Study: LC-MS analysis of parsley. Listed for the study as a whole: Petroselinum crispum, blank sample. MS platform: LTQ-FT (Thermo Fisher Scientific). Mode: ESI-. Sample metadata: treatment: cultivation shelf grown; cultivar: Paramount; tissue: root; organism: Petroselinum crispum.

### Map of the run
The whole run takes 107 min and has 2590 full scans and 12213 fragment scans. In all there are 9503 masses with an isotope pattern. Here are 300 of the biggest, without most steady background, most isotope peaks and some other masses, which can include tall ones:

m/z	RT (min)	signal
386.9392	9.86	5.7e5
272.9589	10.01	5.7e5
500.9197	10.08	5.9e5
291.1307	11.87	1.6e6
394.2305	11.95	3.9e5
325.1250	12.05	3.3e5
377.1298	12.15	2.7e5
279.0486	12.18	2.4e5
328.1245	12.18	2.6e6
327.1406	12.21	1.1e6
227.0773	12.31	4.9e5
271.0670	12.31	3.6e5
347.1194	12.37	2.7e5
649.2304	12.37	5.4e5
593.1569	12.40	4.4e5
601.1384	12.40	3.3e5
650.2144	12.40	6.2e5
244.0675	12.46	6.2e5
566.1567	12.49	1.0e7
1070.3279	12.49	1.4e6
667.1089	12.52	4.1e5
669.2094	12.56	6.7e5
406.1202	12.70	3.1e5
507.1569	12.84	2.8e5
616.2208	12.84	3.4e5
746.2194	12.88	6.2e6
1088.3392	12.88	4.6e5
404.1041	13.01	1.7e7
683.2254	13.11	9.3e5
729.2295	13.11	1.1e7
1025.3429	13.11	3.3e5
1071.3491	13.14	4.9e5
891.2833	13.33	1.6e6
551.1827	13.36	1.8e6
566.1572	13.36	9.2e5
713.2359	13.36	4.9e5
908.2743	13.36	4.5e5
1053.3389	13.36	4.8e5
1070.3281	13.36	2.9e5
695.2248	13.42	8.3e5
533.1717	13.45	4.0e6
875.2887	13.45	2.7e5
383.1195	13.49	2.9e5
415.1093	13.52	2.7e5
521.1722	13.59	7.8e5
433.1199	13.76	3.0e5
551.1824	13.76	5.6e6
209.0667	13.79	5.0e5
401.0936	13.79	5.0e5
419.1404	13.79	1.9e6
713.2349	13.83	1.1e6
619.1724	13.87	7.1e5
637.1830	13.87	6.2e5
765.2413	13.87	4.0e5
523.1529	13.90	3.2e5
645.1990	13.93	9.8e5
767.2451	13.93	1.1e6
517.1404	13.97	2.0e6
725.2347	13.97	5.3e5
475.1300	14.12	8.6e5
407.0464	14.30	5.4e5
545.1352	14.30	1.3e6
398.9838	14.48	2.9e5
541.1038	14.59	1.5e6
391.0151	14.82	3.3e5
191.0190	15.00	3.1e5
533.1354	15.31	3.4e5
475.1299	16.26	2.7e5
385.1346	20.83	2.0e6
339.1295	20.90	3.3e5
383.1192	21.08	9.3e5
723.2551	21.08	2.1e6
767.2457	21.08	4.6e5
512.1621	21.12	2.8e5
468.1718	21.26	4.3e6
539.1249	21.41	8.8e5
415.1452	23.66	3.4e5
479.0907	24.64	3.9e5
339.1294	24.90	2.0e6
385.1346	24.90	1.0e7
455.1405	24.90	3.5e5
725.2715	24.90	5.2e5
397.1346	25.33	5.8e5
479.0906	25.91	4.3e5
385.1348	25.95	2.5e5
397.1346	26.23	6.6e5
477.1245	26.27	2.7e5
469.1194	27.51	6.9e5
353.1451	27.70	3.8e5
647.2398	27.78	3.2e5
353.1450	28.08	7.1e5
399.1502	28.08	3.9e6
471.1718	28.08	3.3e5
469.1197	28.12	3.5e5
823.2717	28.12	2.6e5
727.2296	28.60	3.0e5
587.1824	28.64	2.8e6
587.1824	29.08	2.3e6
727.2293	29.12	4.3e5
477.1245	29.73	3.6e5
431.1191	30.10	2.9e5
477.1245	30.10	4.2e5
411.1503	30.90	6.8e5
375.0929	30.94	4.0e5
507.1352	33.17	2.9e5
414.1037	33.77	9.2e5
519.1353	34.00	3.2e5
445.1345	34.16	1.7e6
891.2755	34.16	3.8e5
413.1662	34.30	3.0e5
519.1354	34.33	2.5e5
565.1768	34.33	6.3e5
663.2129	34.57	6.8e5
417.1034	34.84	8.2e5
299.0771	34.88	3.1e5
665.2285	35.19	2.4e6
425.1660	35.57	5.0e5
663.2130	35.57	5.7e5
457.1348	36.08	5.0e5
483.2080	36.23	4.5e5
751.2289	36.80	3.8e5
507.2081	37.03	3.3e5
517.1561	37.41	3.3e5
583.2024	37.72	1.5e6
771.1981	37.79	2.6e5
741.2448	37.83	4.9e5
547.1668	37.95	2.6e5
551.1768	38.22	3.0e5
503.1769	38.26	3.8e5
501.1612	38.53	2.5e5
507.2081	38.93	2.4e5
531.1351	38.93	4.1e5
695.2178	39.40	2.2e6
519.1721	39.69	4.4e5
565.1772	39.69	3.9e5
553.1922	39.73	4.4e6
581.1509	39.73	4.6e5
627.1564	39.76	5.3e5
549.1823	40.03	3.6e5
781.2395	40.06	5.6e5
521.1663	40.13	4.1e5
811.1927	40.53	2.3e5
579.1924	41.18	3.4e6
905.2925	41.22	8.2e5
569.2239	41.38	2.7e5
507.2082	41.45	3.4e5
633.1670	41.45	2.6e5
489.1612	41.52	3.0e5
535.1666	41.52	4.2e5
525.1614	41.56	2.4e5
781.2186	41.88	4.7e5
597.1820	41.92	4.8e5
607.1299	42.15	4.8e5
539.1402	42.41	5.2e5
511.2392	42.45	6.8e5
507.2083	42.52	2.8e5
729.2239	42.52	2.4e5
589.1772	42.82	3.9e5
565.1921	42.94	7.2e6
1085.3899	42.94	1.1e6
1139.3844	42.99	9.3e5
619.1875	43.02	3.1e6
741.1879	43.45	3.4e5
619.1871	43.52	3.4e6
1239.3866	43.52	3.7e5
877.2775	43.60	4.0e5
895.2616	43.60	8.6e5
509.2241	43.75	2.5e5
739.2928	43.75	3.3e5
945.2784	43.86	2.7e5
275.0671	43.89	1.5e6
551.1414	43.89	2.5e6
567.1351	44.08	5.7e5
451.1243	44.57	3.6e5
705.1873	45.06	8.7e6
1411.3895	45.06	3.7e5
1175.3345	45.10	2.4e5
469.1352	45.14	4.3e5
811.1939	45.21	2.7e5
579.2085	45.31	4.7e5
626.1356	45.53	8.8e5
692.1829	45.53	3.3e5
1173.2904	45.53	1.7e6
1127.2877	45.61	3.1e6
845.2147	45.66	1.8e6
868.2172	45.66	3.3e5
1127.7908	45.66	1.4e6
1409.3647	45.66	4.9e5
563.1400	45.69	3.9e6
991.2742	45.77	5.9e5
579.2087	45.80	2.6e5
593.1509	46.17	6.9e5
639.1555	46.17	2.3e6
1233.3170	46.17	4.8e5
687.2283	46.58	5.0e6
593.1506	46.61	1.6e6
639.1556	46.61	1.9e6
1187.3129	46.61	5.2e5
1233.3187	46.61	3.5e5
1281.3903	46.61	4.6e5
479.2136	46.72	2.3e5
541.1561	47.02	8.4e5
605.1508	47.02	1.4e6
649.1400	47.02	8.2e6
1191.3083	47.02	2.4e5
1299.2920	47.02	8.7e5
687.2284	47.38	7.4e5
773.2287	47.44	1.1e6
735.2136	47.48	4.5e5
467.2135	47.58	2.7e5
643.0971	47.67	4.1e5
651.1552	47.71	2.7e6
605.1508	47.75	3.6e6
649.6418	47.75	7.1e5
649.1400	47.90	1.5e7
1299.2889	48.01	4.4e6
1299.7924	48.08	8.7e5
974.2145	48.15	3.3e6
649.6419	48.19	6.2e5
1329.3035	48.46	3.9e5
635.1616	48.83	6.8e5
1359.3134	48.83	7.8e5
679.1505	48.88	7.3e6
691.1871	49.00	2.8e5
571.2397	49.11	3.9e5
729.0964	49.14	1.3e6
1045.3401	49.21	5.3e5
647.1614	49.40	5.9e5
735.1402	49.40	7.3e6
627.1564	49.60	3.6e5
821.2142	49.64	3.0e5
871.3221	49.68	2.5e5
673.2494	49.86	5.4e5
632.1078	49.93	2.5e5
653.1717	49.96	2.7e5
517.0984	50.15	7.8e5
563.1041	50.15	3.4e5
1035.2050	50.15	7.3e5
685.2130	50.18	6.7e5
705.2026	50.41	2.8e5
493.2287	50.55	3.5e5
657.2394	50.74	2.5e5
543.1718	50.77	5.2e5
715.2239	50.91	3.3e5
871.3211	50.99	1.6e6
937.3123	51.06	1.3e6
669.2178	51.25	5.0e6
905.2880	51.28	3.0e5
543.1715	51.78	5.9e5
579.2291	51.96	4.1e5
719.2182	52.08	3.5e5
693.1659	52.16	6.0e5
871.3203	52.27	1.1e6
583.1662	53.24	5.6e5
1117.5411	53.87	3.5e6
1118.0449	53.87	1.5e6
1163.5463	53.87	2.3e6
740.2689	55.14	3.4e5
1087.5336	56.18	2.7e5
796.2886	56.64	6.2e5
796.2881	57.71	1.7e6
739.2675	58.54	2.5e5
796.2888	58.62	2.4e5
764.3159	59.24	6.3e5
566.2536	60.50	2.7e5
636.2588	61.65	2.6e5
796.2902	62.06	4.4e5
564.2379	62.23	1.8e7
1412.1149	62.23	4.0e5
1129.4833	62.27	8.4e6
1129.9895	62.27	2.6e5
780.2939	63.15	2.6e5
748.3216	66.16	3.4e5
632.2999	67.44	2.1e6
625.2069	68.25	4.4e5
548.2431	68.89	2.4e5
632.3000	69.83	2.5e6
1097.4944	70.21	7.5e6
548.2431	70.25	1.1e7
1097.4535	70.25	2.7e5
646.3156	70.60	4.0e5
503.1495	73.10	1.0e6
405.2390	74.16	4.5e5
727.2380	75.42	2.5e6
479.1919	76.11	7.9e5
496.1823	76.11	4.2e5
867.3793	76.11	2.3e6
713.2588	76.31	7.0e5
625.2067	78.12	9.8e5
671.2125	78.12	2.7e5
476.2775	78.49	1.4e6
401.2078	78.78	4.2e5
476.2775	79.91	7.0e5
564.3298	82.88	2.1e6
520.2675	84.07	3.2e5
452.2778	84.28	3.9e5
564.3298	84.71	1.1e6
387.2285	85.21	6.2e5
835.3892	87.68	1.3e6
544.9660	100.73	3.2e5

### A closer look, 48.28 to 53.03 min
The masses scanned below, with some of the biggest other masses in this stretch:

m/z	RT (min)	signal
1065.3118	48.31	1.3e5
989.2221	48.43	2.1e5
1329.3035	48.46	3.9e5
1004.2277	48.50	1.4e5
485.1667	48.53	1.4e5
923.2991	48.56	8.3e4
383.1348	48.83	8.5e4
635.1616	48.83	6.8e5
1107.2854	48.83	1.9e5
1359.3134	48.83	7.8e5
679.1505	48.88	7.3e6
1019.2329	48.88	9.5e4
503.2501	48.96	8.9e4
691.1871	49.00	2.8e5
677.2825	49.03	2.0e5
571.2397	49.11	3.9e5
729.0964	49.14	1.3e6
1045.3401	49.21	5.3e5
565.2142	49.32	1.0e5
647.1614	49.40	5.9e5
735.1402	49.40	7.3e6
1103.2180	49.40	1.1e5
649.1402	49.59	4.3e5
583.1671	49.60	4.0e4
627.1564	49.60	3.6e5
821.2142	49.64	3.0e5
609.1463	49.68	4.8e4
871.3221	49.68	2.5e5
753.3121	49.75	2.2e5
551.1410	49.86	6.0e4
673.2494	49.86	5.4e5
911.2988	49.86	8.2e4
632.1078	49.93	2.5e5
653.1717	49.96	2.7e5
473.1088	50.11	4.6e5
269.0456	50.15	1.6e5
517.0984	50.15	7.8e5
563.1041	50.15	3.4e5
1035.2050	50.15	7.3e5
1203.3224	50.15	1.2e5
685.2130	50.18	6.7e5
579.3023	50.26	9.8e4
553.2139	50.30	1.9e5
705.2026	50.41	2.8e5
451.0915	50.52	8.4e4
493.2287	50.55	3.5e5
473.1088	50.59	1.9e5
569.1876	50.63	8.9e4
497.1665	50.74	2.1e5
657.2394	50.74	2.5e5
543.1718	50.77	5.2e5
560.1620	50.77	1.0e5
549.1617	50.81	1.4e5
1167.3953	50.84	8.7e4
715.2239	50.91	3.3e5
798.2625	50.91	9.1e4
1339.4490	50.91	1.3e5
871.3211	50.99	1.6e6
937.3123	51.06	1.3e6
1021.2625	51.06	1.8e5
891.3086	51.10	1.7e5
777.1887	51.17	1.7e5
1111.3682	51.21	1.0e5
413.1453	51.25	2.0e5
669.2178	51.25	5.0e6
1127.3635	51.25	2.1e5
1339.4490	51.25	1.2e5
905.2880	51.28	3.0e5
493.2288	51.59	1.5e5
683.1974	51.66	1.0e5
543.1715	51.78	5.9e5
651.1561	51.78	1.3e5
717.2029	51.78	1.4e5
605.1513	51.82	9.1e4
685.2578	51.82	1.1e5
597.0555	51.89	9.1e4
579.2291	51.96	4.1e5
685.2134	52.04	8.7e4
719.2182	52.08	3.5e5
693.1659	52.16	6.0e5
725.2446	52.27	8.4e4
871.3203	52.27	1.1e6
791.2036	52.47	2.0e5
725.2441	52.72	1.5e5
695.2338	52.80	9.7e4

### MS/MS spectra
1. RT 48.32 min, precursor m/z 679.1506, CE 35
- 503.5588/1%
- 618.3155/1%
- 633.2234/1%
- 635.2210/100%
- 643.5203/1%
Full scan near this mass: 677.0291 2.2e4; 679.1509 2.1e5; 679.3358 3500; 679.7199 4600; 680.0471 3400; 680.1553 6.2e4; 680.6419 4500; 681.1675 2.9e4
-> Tentative composition C30H31O18-. This scan alone may not settle the call. Some main peaks are unassigned, so the spectrum may be mixed.

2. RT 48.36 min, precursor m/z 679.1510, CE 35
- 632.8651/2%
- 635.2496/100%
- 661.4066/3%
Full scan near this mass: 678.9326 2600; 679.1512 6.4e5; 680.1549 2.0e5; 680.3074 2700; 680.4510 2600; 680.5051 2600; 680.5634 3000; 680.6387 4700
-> Tentative composition C30H31O18-. This scan alone may not settle the call. Some main peaks are unassigned, so the spectrum may be mixed.

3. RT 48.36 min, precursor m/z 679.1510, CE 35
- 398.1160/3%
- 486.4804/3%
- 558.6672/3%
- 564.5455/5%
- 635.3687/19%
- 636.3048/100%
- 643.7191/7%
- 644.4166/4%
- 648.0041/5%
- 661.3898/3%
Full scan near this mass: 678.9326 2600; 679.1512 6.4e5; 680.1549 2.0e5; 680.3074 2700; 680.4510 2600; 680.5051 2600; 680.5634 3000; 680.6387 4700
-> Tentative composition C30H31O18-. This scan alone may not settle the call. Some main peaks are unassigned, so the spectrum may be mixed.

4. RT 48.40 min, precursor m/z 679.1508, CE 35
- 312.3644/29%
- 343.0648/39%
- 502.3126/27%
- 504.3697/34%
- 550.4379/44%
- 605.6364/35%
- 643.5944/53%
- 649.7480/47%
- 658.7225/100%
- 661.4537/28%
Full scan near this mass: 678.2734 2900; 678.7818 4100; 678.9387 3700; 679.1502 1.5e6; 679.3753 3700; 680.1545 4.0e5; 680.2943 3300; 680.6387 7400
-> Tentative composition C30H31O18-. This scan alone may not settle the call. Some main peaks are unassigned, so the spectrum may be mixed.

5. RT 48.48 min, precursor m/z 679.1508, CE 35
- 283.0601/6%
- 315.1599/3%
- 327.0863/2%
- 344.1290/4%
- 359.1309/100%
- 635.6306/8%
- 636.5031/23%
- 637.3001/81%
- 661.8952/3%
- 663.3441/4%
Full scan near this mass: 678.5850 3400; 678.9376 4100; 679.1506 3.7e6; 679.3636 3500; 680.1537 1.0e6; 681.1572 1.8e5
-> Composition C30H31O18-; not identified further. This scan alone may not settle the call. Some main peaks are unassigned, so the spectrum may be mixed.

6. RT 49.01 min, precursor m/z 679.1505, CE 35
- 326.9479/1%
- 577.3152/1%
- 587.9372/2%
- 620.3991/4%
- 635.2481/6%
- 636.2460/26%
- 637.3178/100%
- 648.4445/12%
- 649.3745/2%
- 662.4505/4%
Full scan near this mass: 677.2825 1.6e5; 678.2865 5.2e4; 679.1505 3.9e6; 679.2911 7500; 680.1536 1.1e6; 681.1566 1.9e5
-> Composition C30H31O18-; not identified further. This scan alone may not settle the call. Some main peaks are unassigned, so the spectrum may be mixed.

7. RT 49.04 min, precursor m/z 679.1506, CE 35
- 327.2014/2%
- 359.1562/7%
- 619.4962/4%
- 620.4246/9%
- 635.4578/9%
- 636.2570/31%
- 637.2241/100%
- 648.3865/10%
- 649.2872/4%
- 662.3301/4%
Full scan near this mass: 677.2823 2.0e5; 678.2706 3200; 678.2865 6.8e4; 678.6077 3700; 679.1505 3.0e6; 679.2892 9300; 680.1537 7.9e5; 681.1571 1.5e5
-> Composition C30H31O18-; not identified further. This scan alone may not settle the call. Some main peaks are unassigned, so the spectrum may be mixed.

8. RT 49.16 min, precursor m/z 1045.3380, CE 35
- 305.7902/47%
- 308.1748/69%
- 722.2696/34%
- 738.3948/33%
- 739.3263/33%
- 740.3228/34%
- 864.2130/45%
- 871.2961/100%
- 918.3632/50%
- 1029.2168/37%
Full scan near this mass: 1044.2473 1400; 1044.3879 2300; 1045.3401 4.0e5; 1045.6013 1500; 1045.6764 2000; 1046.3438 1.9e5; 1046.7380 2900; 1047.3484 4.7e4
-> Unassigned.

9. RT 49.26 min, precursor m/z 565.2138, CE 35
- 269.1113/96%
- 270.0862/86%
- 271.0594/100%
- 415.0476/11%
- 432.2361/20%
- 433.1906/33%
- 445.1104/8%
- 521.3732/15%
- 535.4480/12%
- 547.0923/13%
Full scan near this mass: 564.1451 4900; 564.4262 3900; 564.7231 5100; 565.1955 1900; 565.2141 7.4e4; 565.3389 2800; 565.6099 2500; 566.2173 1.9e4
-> Tentative formulas, best first: C18H38N4O14P- 0.10.

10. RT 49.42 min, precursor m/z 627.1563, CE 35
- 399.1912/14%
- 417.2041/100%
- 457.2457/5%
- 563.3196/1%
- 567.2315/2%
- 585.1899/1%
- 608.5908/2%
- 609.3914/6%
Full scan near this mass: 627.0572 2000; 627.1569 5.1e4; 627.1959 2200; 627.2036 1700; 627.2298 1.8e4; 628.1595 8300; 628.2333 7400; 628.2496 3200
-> Tentative composition C27H31O17-. Another ion of the same compound would help confirm this. Some main peaks are unassigned, so the spectrum may be mixed.

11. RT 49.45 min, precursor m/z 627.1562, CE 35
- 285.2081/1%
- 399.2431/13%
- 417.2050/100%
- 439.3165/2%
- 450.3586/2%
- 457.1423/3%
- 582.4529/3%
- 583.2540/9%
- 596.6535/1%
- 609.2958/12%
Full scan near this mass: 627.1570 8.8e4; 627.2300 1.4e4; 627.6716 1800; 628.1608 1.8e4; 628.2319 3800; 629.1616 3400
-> Tentative composition C27H31O17-. Another ion of the same compound would help confirm this. Some main peaks are unassigned, so the spectrum may be mixed.

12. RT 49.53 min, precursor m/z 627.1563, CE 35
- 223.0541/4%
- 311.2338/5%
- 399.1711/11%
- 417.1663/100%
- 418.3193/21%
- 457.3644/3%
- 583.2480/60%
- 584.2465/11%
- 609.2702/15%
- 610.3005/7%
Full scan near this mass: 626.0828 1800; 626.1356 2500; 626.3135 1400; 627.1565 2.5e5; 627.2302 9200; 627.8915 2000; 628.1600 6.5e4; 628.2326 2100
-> Tentative composition C27H31O17-. Another ion of the same compound would help confirm this. Some main peaks are unassigned, so the spectrum may be mixed.

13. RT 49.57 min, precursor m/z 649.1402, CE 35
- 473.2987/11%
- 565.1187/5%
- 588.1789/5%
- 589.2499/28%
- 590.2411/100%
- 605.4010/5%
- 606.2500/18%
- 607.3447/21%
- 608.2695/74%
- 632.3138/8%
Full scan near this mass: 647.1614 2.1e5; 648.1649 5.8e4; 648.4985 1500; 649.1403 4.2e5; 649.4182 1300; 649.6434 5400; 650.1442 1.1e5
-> Tentative composition C29H29O17-. This scan alone may not settle the call. Some main peaks are unassigned, so the spectrum may be mixed.

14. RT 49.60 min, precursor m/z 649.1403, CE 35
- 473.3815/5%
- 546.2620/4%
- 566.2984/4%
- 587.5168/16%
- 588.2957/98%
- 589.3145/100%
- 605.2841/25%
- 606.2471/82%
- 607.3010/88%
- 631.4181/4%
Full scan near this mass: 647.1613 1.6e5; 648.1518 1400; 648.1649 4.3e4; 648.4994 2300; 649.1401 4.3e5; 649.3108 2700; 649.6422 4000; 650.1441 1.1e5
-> Tentative composition C29H29O17-. This scan alone may not settle the call. Some main peaks are unassigned, so the spectrum may be mixed.

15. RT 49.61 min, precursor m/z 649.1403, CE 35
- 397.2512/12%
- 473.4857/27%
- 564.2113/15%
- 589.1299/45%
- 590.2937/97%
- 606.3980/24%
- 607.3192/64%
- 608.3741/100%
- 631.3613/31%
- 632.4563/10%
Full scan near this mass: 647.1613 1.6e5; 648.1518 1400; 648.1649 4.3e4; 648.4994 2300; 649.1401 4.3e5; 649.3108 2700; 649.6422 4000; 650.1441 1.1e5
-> Tentative composition C29H29O17-. This scan alone may not settle the call. Some main peaks are unassigned, so the spectrum may be mixed.

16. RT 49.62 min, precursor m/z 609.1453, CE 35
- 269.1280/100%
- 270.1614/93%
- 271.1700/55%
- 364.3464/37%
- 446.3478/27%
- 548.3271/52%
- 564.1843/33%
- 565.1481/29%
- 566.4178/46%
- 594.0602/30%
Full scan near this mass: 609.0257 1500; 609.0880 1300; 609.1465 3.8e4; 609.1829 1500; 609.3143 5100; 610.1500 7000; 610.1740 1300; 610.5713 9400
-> Tentative composition C27H29O16-. Some main peaks are unassigned, so the spectrum may be mixed.

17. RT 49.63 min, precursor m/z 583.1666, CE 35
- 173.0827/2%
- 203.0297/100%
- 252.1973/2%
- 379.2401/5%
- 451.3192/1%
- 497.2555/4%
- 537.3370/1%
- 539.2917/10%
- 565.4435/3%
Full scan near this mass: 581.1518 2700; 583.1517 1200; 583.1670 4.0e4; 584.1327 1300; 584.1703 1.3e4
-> Tentative composition C26H31O15-. Some main peaks are unassigned, so the spectrum may be mixed.

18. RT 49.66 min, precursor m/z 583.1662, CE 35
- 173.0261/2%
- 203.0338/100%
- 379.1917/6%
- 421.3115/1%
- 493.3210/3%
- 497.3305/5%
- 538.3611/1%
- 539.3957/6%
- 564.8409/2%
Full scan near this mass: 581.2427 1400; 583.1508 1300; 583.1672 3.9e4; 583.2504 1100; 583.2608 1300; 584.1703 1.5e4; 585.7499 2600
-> Tentative composition C26H31O15-.

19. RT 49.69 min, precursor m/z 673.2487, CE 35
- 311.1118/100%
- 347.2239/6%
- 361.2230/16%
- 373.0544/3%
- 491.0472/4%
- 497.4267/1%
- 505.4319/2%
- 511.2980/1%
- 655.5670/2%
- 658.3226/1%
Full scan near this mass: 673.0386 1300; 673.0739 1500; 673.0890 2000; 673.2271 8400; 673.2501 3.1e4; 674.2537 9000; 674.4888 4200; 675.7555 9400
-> Composition C34H41O14-; not identified further. This scan alone may not settle the call.

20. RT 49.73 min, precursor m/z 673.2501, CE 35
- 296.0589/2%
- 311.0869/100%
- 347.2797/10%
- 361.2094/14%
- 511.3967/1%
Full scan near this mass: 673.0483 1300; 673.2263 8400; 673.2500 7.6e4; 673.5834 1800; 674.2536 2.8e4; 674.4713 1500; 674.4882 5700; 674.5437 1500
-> Tentative composition C34H41O14-. (p = 0.54)

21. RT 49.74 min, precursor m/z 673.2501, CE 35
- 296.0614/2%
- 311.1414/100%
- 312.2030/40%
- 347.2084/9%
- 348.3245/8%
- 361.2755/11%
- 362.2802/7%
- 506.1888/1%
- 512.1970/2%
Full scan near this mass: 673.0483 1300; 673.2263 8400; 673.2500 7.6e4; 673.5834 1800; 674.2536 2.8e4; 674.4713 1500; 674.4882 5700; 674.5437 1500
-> Composition C34H41O14-; not identified further. This scan alone may not settle the call.

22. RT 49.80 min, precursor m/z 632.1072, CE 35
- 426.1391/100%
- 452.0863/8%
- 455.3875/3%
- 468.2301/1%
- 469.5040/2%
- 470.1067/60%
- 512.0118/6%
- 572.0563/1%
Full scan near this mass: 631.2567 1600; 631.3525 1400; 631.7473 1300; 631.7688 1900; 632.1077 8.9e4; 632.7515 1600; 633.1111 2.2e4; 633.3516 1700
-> Tentative formulas, best first: C28H26NO14S- 0.10.

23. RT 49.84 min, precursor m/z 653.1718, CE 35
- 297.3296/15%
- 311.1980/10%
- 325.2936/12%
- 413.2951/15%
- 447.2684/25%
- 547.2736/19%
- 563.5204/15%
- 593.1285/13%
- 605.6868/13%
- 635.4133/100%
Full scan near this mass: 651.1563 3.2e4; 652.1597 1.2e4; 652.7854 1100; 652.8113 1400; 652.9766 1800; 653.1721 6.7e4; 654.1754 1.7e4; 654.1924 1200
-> Tentative composition C29H33O17-. This scan alone may not settle the call. Some main peaks are unassigned, so the spectrum may be mixed.

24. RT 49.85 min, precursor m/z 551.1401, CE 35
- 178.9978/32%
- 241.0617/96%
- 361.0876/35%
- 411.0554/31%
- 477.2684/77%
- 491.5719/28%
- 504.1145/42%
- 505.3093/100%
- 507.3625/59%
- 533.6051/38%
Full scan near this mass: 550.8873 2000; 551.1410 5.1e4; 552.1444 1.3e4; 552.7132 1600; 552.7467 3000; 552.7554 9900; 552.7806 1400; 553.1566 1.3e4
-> Tentative composition C25H27O14-. Some main peaks are unassigned, so the spectrum may be mixed.

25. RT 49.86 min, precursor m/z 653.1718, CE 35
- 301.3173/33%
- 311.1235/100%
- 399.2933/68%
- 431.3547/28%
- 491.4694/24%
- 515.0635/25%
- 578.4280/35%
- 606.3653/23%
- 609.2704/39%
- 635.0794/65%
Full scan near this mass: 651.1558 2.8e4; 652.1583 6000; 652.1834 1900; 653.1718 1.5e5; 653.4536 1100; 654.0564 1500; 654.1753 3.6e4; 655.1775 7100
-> Tentative composition C29H33O17-. Some main peaks are unassigned, so the spectrum may be mixed.

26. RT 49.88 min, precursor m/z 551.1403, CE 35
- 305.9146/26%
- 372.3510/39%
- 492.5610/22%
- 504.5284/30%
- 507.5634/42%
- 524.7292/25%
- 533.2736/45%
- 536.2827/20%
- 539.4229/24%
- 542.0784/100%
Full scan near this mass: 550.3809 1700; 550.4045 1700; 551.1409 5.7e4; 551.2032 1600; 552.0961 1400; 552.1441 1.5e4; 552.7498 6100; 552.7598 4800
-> Tentative composition C25H27O14-. Some main peaks are unassigned, so the spectrum may be mixed.

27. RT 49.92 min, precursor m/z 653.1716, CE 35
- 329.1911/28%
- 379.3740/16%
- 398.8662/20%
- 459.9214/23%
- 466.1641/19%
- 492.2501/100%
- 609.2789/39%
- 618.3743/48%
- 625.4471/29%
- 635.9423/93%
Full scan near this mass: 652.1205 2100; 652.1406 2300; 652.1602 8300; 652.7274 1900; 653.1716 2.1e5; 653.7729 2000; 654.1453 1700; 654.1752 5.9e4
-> Composition C29H33O17-; not identified further. Some main peaks are unassigned, so the spectrum may be mixed.

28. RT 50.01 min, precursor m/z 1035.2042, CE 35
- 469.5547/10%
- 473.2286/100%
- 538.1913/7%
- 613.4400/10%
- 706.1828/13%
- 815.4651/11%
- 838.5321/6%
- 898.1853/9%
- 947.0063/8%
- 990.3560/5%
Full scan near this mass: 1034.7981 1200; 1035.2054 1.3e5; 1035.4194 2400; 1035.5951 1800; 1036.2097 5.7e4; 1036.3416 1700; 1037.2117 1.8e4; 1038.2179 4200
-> Tentative composition C48H43O26-. (p = 0.55).
Peak assignments:
  473.2286 = C37H29-

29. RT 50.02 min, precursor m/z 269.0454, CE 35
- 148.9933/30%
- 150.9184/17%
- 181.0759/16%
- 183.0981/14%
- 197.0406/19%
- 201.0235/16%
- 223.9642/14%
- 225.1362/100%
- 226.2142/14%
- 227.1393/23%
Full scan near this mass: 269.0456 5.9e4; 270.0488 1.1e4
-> Tentative composition C15H9O5-. Some main peaks are unassigned, so the spectrum may be mixed.

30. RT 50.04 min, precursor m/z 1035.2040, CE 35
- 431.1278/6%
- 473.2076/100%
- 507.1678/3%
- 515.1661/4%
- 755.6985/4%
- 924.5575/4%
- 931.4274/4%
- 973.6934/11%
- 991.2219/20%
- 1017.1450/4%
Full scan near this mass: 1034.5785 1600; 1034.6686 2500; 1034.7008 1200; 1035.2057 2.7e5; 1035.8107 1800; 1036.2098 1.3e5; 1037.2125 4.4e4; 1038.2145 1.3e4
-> Tentative composition C48H43O26-. This scan alone may not settle the call.

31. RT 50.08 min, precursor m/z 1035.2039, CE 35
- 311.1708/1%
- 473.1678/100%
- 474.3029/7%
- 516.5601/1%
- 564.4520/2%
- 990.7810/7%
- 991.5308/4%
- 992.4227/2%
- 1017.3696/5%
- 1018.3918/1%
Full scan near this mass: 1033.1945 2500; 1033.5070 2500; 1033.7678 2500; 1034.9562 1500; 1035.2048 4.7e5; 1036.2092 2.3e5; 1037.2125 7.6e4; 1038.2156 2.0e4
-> Tentative composition C48H43O26-. (p = 0.69).
Peak assignments:
  473.1678 = C21H29O12-

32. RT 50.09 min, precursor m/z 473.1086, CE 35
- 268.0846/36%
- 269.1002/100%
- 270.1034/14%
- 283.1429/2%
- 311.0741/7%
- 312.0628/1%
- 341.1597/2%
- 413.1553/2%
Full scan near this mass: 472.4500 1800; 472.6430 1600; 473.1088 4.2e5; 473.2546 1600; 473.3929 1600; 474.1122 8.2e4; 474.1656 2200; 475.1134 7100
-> Composition C23H21O11-; not identified further. This scan alone may not settle the call. Some main peaks are unassigned, so the spectrum may be mixed.

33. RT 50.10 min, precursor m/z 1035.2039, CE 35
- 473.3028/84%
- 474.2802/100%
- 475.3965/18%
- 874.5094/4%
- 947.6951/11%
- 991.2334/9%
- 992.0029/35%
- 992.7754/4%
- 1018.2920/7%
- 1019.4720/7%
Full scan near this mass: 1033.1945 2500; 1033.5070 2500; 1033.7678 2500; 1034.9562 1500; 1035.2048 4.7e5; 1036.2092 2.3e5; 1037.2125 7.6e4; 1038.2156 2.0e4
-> Tentative composition C48H43O26-. This scan alone may not settle the call.

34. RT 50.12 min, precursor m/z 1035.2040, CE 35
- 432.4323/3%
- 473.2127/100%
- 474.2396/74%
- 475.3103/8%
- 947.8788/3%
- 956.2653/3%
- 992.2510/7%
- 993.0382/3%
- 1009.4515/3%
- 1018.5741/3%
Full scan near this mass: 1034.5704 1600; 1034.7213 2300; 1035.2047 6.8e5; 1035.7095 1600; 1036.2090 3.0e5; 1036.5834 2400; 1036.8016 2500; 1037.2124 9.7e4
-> Tentative composition C48H43O26-. (p = 0.68).
Peak assignments:
  473.2127 = C33H29O3-
  474.2396 = C30H34O5-•

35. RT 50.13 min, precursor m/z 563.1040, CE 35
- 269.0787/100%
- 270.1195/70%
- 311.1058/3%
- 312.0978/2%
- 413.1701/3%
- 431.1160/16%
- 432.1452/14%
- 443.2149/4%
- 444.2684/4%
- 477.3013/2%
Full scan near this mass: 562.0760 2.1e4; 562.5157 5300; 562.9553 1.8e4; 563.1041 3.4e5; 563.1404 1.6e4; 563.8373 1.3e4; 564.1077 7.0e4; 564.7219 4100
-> Tentative composition C25H23O15-. This scan alone may not settle the call. Some main peaks are unassigned, so the spectrum may be mixed.

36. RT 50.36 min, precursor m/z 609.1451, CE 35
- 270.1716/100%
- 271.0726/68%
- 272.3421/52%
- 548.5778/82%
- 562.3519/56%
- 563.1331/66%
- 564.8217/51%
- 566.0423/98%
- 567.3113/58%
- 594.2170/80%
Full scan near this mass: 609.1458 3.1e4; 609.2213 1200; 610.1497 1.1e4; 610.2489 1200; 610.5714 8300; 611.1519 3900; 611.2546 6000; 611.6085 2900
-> Composition C27H29O16-; not identified further. Some main peaks are unassigned, so the spectrum may be mixed.

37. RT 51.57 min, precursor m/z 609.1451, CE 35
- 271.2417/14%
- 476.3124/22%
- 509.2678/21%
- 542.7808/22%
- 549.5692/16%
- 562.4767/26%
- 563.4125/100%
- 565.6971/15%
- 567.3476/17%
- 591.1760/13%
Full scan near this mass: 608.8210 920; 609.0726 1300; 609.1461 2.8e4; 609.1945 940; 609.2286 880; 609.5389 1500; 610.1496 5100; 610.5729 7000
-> Tentative composition C27H29O16-. This scan alone may not settle the call. Some main peaks are unassigned, so the spectrum may be mixed.

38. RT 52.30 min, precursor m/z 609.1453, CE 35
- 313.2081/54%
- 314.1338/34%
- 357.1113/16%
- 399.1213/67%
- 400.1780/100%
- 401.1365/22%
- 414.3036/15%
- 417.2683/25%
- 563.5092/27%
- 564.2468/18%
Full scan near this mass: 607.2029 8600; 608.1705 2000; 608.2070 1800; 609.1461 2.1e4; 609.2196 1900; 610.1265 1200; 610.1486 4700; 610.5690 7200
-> Composition C27H29O16-; not identified further. This scan alone may not settle the call. Some main peaks are unassigned, so the spectrum may be mixed.

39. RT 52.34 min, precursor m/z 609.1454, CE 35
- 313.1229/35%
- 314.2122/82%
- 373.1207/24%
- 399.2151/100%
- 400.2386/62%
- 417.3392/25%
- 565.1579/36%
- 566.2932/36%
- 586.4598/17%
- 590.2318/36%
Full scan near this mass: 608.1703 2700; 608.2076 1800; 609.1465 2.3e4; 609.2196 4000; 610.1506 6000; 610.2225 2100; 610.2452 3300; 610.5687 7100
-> Composition C27H29O16-; not identified further. Some main peaks are unassigned, so the spectrum may be mixed.

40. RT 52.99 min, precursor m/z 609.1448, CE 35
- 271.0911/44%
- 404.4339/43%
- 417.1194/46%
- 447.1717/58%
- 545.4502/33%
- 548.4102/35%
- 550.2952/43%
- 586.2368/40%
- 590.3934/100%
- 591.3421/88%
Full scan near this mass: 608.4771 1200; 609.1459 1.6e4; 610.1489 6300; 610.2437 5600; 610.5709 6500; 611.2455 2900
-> Tentative composition C27H29O16-. Some main peaks are unassigned, so the spectrum may be mixed.

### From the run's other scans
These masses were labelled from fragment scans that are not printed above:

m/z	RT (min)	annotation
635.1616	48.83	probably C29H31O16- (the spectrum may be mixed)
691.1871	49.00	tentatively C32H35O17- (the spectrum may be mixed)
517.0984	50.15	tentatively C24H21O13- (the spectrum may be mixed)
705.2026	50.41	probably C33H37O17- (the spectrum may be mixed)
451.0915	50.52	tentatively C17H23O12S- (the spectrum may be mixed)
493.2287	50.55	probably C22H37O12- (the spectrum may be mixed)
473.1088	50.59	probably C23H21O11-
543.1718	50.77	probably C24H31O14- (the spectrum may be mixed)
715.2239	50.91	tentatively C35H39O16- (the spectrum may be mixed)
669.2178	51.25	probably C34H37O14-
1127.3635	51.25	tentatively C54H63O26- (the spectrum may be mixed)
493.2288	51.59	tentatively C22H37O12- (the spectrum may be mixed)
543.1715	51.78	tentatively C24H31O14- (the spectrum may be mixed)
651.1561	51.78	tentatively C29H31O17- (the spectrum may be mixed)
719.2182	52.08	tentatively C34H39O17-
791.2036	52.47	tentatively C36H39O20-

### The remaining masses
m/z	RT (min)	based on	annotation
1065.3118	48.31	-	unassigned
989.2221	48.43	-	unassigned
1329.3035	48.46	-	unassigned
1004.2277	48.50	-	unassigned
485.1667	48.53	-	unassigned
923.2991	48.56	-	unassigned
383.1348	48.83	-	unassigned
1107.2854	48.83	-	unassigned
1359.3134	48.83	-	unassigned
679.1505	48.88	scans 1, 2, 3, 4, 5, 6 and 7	tentatively C30H31O18- (the spectrum may be mixed)
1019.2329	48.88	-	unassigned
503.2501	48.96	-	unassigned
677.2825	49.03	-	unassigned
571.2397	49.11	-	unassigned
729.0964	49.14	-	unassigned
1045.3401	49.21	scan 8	unassigned
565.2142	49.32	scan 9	unassigned
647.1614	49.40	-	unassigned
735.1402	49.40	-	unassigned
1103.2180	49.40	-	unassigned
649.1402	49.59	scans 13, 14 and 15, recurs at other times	tentatively C29H29O17- (the spectrum may be mixed) (perhaps background, or a peak's tail)
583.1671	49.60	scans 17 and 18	tentatively C26H31O15- (the spectrum may be mixed)
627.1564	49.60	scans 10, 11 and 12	tentatively C27H31O17- (the spectrum may be mixed)
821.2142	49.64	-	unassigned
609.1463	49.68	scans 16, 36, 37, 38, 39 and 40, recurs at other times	tentatively C27H29O16- (the spectrum may be mixed) (perhaps background, or a peak's tail)
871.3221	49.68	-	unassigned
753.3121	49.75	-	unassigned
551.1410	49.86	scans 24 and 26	tentatively C25H27O14- (the spectrum may be mixed)
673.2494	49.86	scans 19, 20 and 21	probably C34H41O14-
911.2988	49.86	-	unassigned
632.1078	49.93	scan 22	unassigned
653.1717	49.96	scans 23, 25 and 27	tentatively C29H33O17- (the spectrum may be mixed)
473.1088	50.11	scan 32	probably C23H21O11- (the spectrum may be mixed)
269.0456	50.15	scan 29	tentatively C15H9O5- (the spectrum may be mixed)
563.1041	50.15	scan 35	tentatively C25H23O15- (the spectrum may be mixed)
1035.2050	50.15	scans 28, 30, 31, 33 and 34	tentatively C48H43O26-
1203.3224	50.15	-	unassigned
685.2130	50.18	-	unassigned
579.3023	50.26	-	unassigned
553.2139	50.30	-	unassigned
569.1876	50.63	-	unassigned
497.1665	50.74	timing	probably [M-H]- of the molecule that gives 543.1718 (C23H30O12)
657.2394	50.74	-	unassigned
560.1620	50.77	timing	probably [M+NO3]- of the molecule that gives 543.1718 (C23H30O12)
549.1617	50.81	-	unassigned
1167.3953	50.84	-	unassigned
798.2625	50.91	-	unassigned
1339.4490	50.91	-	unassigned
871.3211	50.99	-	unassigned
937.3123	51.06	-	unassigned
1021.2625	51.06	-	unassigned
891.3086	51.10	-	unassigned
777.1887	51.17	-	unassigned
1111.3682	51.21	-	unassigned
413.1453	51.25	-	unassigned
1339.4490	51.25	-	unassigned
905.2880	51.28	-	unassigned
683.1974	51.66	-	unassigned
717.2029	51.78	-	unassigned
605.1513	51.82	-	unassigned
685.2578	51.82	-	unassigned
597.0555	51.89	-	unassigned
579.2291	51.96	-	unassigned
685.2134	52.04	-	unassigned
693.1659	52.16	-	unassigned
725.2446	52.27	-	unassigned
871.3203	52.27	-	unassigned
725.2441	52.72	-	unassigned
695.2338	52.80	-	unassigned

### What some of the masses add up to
- At 50.77 min, 3 masses probably come from one molecule, C23H30O12: 543.1718 [M+HCOO]-, 497.1665 [M-H]- and 560.1620 [M+NO3]-.